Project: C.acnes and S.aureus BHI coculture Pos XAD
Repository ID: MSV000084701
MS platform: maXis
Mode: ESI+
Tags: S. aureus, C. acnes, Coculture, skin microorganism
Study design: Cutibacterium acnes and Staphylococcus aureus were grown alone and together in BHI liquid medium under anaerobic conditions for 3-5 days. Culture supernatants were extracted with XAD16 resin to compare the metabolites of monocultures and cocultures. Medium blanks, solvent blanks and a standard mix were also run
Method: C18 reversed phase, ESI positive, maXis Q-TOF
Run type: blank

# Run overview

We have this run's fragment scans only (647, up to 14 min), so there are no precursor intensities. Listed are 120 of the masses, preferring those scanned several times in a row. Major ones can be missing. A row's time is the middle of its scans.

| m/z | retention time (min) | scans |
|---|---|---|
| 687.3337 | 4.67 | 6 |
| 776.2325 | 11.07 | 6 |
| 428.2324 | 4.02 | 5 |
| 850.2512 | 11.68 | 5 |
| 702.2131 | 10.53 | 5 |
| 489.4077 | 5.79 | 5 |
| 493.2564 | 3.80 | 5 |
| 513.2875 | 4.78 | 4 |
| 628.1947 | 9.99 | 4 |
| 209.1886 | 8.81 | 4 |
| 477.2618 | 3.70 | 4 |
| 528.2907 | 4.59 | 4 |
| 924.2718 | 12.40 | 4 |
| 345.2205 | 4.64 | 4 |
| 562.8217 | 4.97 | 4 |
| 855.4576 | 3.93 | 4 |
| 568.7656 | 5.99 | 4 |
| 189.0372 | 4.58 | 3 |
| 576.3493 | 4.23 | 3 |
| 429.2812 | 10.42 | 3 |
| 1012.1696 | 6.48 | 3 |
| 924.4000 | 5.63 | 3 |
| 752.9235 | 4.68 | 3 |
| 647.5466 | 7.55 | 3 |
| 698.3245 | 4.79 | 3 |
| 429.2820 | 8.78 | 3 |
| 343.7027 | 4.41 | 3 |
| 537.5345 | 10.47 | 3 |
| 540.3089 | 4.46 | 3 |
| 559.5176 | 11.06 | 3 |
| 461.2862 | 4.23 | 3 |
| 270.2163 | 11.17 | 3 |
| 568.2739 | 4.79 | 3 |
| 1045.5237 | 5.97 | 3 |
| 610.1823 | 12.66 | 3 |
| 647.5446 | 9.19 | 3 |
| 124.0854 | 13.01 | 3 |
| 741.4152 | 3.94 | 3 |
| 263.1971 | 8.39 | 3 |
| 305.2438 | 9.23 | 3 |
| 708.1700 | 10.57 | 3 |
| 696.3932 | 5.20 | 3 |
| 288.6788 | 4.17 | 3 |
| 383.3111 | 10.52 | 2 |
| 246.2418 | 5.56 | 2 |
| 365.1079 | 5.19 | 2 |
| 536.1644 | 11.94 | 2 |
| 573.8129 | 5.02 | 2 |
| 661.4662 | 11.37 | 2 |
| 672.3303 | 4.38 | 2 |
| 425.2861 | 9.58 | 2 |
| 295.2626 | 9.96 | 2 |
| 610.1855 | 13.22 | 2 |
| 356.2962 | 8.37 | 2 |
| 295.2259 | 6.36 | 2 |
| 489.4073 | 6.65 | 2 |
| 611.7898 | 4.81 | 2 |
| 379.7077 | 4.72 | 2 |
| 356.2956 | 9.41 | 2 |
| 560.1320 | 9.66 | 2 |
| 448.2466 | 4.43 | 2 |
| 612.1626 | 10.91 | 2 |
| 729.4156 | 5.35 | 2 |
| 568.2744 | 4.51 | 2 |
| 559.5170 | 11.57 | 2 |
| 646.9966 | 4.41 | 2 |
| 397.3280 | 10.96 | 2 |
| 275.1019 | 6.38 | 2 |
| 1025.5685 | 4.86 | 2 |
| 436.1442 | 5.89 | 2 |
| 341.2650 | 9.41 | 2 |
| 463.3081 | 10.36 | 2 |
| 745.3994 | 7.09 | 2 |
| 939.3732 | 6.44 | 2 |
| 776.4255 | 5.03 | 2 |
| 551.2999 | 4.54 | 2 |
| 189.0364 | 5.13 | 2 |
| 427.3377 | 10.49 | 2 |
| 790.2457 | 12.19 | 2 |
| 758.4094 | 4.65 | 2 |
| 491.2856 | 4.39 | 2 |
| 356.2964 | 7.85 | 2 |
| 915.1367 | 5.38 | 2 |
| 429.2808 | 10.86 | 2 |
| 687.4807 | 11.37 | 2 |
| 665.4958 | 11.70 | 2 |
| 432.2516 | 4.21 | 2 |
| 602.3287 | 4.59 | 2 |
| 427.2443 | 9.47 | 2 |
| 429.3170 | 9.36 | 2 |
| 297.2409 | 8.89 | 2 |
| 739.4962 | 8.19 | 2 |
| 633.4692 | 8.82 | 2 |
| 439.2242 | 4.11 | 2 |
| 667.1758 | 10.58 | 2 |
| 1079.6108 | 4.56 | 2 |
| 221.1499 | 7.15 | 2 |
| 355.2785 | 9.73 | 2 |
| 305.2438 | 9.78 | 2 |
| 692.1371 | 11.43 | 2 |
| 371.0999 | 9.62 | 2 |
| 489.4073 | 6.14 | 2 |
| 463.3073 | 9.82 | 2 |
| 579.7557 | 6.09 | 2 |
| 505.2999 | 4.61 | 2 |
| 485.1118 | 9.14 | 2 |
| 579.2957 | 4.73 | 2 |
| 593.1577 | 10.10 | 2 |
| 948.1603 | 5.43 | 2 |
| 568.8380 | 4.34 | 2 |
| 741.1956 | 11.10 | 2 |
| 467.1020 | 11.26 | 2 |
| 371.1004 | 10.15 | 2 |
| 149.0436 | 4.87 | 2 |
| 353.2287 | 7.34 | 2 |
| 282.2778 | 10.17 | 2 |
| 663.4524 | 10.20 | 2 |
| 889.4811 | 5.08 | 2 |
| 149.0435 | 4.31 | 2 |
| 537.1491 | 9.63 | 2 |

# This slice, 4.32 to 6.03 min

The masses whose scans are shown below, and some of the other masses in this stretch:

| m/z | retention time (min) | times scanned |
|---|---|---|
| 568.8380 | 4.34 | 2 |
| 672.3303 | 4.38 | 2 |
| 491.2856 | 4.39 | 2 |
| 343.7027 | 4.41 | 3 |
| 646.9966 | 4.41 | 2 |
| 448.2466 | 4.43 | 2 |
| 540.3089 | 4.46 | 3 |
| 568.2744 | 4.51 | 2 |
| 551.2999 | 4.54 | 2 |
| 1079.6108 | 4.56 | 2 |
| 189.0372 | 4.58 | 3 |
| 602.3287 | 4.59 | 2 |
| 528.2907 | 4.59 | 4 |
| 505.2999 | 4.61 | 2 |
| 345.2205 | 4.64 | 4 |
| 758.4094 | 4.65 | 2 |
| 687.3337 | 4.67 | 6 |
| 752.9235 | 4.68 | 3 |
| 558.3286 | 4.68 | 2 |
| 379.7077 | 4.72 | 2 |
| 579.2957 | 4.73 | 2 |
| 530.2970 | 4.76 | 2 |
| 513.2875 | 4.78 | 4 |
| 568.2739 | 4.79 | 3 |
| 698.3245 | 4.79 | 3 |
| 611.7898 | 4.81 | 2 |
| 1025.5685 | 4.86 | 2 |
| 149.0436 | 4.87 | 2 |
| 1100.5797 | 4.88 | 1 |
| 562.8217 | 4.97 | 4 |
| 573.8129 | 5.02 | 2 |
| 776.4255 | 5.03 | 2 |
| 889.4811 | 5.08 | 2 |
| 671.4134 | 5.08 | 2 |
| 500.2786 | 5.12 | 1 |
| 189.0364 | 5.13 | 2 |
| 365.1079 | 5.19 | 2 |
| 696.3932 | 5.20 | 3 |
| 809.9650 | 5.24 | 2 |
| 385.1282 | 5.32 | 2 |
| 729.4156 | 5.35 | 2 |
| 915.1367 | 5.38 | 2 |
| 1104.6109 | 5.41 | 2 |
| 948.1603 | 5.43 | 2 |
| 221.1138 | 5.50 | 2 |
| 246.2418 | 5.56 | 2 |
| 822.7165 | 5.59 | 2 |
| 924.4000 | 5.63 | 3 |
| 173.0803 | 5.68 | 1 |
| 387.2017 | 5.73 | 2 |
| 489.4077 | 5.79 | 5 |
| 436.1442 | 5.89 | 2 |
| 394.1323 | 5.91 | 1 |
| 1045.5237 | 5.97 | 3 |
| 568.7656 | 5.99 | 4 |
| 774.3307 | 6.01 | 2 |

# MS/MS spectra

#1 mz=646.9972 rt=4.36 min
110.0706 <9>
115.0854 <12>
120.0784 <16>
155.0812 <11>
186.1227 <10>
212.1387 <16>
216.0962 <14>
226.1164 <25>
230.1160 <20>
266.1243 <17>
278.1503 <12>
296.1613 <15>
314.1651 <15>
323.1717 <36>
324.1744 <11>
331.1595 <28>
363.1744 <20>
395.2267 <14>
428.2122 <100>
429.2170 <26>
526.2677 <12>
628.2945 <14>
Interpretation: Fragments with one fitting formula: 115.0854 C5H11N2O+, 110.0706 C5H8N3+. No confident formula. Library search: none.

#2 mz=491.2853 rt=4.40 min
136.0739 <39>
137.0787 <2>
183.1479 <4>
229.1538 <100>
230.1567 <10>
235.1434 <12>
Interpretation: The ion is C25H39N4O6+. Confidence 0.99. Likely class: Carboxylic acids and derivatives.
Peak formulas, by exact mass:
  136.0739 C6H8N4+•
  229.1538 C11H21N2O3+
  235.1434 C13H19N2O2+

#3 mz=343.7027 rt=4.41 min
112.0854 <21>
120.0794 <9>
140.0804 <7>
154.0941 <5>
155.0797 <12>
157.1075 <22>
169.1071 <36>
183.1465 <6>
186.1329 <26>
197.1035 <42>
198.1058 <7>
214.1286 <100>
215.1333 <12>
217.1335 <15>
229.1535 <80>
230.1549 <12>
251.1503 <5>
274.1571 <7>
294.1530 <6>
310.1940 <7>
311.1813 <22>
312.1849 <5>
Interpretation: No confident formula. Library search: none.

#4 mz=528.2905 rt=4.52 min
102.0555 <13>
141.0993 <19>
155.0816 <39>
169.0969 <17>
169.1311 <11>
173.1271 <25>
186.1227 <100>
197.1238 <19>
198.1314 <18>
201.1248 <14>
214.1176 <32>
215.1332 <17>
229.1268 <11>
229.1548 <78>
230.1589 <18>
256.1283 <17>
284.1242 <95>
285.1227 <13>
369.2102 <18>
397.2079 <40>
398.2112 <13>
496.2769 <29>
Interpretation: Fragments with one fitting formula: 102.0555 C4H8NO2+. No confident formula. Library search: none.

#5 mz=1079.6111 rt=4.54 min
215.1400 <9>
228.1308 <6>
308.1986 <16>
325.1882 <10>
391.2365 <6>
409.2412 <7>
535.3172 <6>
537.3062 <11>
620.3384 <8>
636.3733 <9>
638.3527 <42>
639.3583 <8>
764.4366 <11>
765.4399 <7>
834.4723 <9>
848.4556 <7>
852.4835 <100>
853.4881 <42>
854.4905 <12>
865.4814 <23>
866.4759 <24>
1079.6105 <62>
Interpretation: Tentatively CCC(C)C(NC(=O)C(N)CC(N)=O)C(=O)N1CCCC1C(=O)N1CCCC1C(=O)NC(CC(C)C)C(=O)NC(C(=O)NC(CCC(N)=O)C(=O)NC(C(=O)N1CCCC1C(=O)NC(C(=O)O)C(C)C)C(C)O)C(C)O or a related isomer (C49H82N12O15, [M+H]+). Confidence 0.51. Likely class: Polypeptides.
Candidates for C49H82N12O15 [M+H]+, with the chance of each:
  CCC(C)C(NC(=O)C(N)CC(N)=O)C(=O)N1CCCC1C(=O)N1CCCC1C(=O)NC(CC(C)C)C(=O)NC(C(=O)NC(CCC(N)=O)C(=O)NC(C(=O)N1CCCC1C(=O)NC(C(=O)O)C(C)C)C(C)O)C(C)O 0.34
  CC(C)CC(NC(=O)C1CCCN1C(=O)C1CCCN1C(=O)C(CC(C)C)NC(=O)C(N)CC(N)=O)C(=O)NC(C(=O)NC(CCC(N)=O)C(=O)NC(C(=O)N1CCCC1C(=O)NC(C(=O)O)C(C)C)C(C)O)C(C)O (in silico) 0.03
  something else 0.63

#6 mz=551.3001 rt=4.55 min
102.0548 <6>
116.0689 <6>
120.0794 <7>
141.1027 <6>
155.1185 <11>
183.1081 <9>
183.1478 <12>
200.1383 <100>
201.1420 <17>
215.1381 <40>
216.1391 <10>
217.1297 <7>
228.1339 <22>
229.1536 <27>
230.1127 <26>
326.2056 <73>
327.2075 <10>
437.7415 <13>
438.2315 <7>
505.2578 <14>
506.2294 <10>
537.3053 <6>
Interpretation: Neutral losses: C2H6O to 505.2578. Fragments with one fitting formula: 141.1027 C7H13N2O+, 102.0548 C4H8NO2+. No confident formula. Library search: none.

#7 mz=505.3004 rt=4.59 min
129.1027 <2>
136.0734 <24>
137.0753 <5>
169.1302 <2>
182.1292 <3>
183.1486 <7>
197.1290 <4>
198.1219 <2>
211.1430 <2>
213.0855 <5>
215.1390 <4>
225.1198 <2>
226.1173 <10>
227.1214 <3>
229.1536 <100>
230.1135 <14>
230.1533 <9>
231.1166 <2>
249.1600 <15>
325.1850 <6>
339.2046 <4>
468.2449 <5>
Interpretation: Likely formula C26H40N4O6 ([M+H]+, ion C26H41N4O6+). Confidence 0.87.
Peak formulas, by exact mass:
  183.1486 C10H19N2O+
  197.1290 C10H17N2O2+
  213.0855 C9H13N2O4+
  226.1173 C10H16N3O3+
  229.1536 C11H21N2O3+
  230.1135 C9H16N3O4+
  230.1533 C15H20NO+
  249.1600 C14H21N2O2+
  325.1850 C15H25N4O4+

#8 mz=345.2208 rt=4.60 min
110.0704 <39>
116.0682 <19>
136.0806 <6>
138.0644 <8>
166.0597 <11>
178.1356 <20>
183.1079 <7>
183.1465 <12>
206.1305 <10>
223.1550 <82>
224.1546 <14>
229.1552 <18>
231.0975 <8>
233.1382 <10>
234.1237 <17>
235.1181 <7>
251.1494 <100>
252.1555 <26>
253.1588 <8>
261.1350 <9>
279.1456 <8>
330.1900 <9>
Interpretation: Likely magnesium adduct ion: MgC13H34N2O5Na+. Confidence 0.51.

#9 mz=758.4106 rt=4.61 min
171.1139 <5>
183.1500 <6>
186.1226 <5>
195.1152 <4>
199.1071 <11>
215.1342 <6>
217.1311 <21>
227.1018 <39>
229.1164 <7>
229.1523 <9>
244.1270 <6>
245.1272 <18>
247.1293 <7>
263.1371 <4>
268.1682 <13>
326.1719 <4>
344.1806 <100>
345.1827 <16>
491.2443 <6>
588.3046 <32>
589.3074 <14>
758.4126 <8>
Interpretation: Likely formula C37H55N7O10 ([M+H]+, ion C37H56N7O10+). Confidence 0.84. Likely class: Carboxylic acids and derivatives.
Peak formulas, by exact mass:
  186.1226 C8H16N3O2+
  195.1152 C15H15+
  199.1071 C9H15N2O3+
  245.1272 C14H17N2O2+
  263.1371 C14H19N2O3+
  268.1682 C18H22NO+
  758.4126 C37H56N7O10+ (precursor)
Candidates for C37H55N7O10 [M+H]+, with the chance of each:
  CC(NC(=O)C(N)C(C)C)C(=O)N1CCCC1C(=O)NC(Cc1ccccc1)C(=O)N1CCCC1C(=O)NC(CCC(=O)O)C(=O)NC(C(=O)O)C(C)C (in silico) 0.22
  something else 0.78

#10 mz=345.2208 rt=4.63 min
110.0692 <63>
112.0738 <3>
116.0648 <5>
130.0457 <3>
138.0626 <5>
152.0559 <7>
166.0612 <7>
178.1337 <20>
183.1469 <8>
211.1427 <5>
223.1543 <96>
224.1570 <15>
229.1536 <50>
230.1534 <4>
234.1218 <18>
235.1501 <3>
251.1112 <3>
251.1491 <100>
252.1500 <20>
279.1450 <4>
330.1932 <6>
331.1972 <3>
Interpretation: Likely magnesium adduct ion: MgC13H34N2O5Na+. Confidence 0.51.

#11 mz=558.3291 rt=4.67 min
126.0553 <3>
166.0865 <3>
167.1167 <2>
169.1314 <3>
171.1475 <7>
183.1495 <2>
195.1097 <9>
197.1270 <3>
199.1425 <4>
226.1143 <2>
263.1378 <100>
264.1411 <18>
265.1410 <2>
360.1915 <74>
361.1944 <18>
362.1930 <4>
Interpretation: [M+H]+ of C29H43N5O6; probably CC(C)C(N)C(=O)NC(C(=O)N1CCCC1C(=O)N1CCCC1C(=O)NC(Cc1ccccc1)C(=O)O)C(C)C or a near isomer. Confidence 0.77. Likely class: Polypeptides.
Peak formulas, by exact mass:
  199.1425 C10H19N2O2+
  263.1378 C14H19N2O3+
  360.1915 C19H26N3O4+

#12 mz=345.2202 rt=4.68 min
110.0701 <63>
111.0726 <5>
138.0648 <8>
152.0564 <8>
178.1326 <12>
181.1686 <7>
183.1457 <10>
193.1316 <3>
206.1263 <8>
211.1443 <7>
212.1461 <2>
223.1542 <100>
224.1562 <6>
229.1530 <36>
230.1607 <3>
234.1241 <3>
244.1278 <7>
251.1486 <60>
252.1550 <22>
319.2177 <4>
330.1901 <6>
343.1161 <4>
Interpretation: Likely magnesium adduct ion: MgC13H34N2O5Na+. Confidence 0.51.

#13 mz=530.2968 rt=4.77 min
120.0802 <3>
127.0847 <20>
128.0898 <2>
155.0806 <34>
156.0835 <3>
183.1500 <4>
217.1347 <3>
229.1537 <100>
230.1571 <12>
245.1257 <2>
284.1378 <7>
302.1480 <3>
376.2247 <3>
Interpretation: Likely formula C27H39N5O6 ([M+H]+, ion C27H40N5O6+). Confidence 0.98. Likely class: Polypeptides.
Peak formulas, by exact mass:
  155.0806 C7H11N2O2+
  229.1537 C11H21N2O3+
  284.1378 C16H18N3O2+
Candidates for C27H39N5O6 [M+H]+, with the chance of each:
  CCC(C)C(NC(=O)C1CCCN1C(=O)C(Cc1ccccc1)NC(=O)C1CCCN1C(=O)CN)C(=O)O 0.49
  CC(C)CC(NC(=O)C1CCCN1C(=O)C(Cc1ccccc1)NC(=O)C1CCCN1C(=O)CN)C(=O)O 0.21
  something else 0.30

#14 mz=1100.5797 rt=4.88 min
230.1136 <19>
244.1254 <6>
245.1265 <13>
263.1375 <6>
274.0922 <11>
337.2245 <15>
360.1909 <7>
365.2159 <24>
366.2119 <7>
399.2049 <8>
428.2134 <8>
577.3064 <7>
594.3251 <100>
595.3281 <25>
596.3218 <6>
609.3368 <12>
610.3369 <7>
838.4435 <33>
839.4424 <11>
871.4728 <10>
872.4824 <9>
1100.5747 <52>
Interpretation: The ion is C55H78N11O13+. Confidence 0.98. Likely class: Carboxylic acids and derivatives.
Peak formulas, by exact mass:
  263.1375 C14H19N2O3+
  1100.5747 C55H78N11O13+ (precursor)

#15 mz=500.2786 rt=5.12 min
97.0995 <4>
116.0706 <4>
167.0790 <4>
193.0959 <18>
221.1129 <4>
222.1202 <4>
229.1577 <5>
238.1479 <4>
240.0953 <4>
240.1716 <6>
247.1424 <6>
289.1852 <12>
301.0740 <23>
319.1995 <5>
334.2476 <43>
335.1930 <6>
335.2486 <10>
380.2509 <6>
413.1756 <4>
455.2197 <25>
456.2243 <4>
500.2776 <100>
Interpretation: Neutral losses: C2H7N to 455.2197. Fragments with one fitting formula: 116.0706 C5H10NO2+. No confident formula. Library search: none.

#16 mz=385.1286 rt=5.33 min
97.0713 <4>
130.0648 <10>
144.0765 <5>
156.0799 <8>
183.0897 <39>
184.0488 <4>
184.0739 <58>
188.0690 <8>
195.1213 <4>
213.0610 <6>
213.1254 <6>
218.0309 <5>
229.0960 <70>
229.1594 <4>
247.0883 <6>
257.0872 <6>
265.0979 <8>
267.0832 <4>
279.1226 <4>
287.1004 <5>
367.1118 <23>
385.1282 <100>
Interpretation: Fragments with one fitting formula: 156.0799 C11H10N+, 130.0648 C9H8N+. No confident formula. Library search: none.

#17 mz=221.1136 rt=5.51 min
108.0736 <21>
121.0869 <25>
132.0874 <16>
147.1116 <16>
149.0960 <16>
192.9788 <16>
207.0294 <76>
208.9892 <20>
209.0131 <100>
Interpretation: Fragments with one fitting formula: 147.1116 C6H15N2O2+. No confident formula. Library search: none.

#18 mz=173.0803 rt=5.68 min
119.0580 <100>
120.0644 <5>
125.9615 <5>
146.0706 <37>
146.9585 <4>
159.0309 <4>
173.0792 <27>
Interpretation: Neutral losses: HCN to 146.0706. No confident formula. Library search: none.

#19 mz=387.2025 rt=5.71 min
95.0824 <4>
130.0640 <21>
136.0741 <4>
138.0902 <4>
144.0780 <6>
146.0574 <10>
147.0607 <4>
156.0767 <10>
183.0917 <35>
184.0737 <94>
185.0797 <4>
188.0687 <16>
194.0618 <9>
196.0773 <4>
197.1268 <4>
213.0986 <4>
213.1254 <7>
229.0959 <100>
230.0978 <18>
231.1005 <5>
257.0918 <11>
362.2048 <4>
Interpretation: Fragments with one fitting formula: 130.0640 C9H8N+. Possible markers: 130.0640 (indole methylene). Tentative formulas, best first: C20H27N4O4+ 0.08. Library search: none.

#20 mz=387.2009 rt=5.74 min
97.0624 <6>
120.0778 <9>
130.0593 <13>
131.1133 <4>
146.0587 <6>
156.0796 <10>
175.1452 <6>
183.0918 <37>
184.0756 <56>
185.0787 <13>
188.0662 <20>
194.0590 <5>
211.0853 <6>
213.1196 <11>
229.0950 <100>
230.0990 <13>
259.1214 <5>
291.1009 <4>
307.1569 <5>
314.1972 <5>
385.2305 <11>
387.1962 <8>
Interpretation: Fragments with one fitting formula: 156.0796 C11H10N+. Tentative formulas, best first: C20H27N4O4+ 0.13. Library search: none.

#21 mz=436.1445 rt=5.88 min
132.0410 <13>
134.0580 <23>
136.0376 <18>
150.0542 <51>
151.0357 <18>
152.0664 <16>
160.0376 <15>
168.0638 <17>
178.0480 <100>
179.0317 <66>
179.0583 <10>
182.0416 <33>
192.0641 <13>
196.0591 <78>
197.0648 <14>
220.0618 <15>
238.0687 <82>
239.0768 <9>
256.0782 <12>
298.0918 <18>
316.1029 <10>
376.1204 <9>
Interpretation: Likely formula C17H25NO12 ([M+H]+, ion C17H26NO12+). Confidence 0.94.
Peak formulas, by exact mass:
  150.0542 C8H8NO2+
  179.0583 C9H9NO3+•
  192.0641 C10H10NO3+
  196.0591 C9H10NO4+
  238.0687 C11H12NO5+
  239.0768 C8H15O8+
  298.0918 C13H16NO7+
  316.1029 C13H18NO8+
  376.1204 C15H22NO10+ (loss of C2H4O2)
Candidates for C17H25NO12 [M+H]+, with the chance of each:
  CC(=O)NC1C(O)CC(O)(C(=O)O)OC1C(OC(C)=O)C(COC(C)=O)OC(C)=O 0.46
  CC(=O)NC1C(OC(C)=O)CC(O)(C(=O)O)OC1C(OC(C)=O)C(O)COC(C)=O 0.22
  CC(=O)NC1C(OC(C)=O)CC(O)(C(=O)O)OC1C(O)C(COC(C)=O)OC(C)=O 0.06
  something else 0.26

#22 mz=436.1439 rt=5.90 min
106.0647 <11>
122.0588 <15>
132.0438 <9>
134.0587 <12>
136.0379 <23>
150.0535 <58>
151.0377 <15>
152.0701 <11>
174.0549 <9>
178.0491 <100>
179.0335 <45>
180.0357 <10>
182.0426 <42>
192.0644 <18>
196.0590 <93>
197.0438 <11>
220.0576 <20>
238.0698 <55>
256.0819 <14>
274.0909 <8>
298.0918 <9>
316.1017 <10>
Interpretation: Likely formula C17H25NO12 ([M+H]+, ion C17H26NO12+). Confidence 0.95.
Peak formulas, by exact mass:
  106.0647 C7H8N+
  122.0588 C7H8NO+
  132.0438 C8H6NO+
  134.0587 C8H8NO+
  136.0379 C7H6NO2+
  150.0535 C8H8NO2+
  151.0377 C8H7O3+
  152.0701 C8H10NO2+
  174.0549 C10H8NO2+
  178.0491 C9H8NO3+
  179.0335 C9H7O4+
  192.0644 C10H10NO3+
  196.0590 C9H10NO4+
  197.0438 C9H9O5+
  238.0698 C11H12NO5+
  256.0819 C11H14NO6+
  274.0909 C11H16NO7+
  298.0918 C13H16NO7+
  316.1017 C13H18NO8+
Candidates for C17H25NO12 [M+H]+, with the chance of each:
  CC(=O)NC1C(O)CC(O)(C(=O)O)OC1C(OC(C)=O)C(COC(C)=O)OC(C)=O 0.46
  CC(=O)NC1C(OC(C)=O)CC(O)(C(=O)O)OC1C(OC(C)=O)C(O)COC(C)=O 0.22
  CC(=O)NC1C(OC(C)=O)CC(O)(C(=O)O)OC1C(O)C(COC(C)=O)OC(C)=O 0.06
  something else 0.26

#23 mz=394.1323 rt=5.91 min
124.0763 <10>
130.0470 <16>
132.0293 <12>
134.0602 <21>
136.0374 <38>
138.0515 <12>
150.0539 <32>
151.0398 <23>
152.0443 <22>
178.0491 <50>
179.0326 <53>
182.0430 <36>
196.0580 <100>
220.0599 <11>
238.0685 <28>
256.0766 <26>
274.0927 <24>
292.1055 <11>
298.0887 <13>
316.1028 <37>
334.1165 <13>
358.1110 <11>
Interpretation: Likely formula C15H23NO11 ([M+H]+, ion C15H24NO11+). Confidence 0.91.
Peak formulas, by exact mass:
  132.0293 C4H6NO4+
  134.0602 C8H8NO+
  150.0539 C8H8NO2+
  178.0491 C9H8NO3+
  179.0326 C9H7O4+
  182.0430 C8H8NO4+
  274.0927 C11H16NO7+
  316.1028 C13H18NO8+ (loss of C2H6O3)
  358.1110 C15H20NO9+ (loss of 2 H2O)
Candidates for C15H23NO11 [M+H]+, with the chance of each:
  CC(=O)NC1C(O)CC(O)(C(=O)O)OC1C(OC(C)=O)C(O)COC(C)=O 0.24
  CC(=O)NC1C(O)CC(O)(C(=O)O)OC1C(O)C(COC(C)=O)OC(C)=O 0.07
  CC(=O)NC(C(O)CC(=O)C(=O)O)C(O)C(OC(C)=O)C(O)COC(C)=O 0.04
  something else 0.65

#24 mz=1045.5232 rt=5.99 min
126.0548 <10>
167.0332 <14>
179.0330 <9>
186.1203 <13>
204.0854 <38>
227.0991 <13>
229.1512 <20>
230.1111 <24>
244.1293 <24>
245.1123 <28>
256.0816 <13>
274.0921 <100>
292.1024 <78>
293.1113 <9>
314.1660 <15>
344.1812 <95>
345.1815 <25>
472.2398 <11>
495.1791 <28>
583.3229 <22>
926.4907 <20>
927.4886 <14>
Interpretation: Fragments with one fitting formula: 126.0548 C6H8NO2+. No confident formula. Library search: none.

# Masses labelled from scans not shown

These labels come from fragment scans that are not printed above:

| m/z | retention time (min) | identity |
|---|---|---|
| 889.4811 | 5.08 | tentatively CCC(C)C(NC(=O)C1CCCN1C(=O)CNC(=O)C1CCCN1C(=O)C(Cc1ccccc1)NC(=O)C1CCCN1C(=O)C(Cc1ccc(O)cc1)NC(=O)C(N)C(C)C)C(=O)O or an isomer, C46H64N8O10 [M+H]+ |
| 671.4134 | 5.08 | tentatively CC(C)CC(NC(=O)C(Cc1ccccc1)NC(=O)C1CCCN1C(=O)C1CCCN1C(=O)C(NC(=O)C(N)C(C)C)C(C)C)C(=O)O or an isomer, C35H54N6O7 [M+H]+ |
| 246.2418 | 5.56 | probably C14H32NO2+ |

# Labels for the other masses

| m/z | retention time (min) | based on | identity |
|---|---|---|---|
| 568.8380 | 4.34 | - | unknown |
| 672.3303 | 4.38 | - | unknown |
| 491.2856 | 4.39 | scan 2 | C25H39N4O6+ |
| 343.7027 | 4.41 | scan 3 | unknown |
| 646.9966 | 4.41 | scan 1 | unknown |
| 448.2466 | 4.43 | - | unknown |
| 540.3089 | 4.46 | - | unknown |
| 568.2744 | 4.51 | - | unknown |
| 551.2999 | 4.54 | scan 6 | unknown |
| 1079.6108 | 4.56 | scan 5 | tentatively CCC(C)C(NC(=O)C(N)CC(N)=O)C(=O)N1CCCC1C(=O)N1CCCC1C(=O)NC(CC(C)C)C(=O)NC(C(=O)NC(CCC(N)=O)C(=O)NC(C(=O)N1CCCC1C(=O)NC(C(=O)O)C(C)C)C(C)O)C(C)O or an isomer, C49H82N12O15 [M+H]+ |
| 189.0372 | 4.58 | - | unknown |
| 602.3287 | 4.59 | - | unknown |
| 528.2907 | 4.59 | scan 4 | unknown |
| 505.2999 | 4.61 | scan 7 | probably C26H40N4O6 [M+H]+ |
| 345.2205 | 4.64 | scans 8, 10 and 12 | probably a magnesium adduct ion |
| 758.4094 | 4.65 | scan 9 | probably C37H55N7O10 [M+H]+ |
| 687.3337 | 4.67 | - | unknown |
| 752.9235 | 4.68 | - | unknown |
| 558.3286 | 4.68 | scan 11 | likely CC(C)C(N)C(=O)NC(C(=O)N1CCCC1C(=O)N1CCCC1C(=O)NC(Cc1ccccc1)C(=O)O)C(C)C or an isomer, C29H43N5O6 [M+H]+ |
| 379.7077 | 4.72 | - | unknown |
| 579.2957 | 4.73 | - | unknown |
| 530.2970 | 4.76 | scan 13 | probably C27H39N5O6 [M+H]+ |
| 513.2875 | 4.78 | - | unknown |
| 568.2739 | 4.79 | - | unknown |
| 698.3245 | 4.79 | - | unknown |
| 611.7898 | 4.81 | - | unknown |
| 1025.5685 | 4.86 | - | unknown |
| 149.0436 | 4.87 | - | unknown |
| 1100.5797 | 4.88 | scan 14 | C55H78N11O13+ |
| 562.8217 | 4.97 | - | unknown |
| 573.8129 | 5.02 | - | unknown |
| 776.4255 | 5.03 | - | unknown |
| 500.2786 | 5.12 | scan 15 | unknown |
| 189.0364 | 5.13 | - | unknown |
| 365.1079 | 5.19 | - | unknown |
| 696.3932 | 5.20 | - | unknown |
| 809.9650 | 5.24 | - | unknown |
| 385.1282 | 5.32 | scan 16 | unknown |
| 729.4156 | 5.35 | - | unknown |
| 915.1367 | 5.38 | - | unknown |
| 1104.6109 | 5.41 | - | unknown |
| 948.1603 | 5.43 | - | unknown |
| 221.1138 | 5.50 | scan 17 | unknown |
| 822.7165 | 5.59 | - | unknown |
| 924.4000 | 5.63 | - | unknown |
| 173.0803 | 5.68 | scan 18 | unknown |
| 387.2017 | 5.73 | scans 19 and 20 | unknown |
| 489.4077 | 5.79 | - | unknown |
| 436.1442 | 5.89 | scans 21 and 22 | probably C17H25NO12 [M+H]+ |
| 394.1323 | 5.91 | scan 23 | probably C15H23NO11 [M+H]+ |
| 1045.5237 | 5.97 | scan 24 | unknown |
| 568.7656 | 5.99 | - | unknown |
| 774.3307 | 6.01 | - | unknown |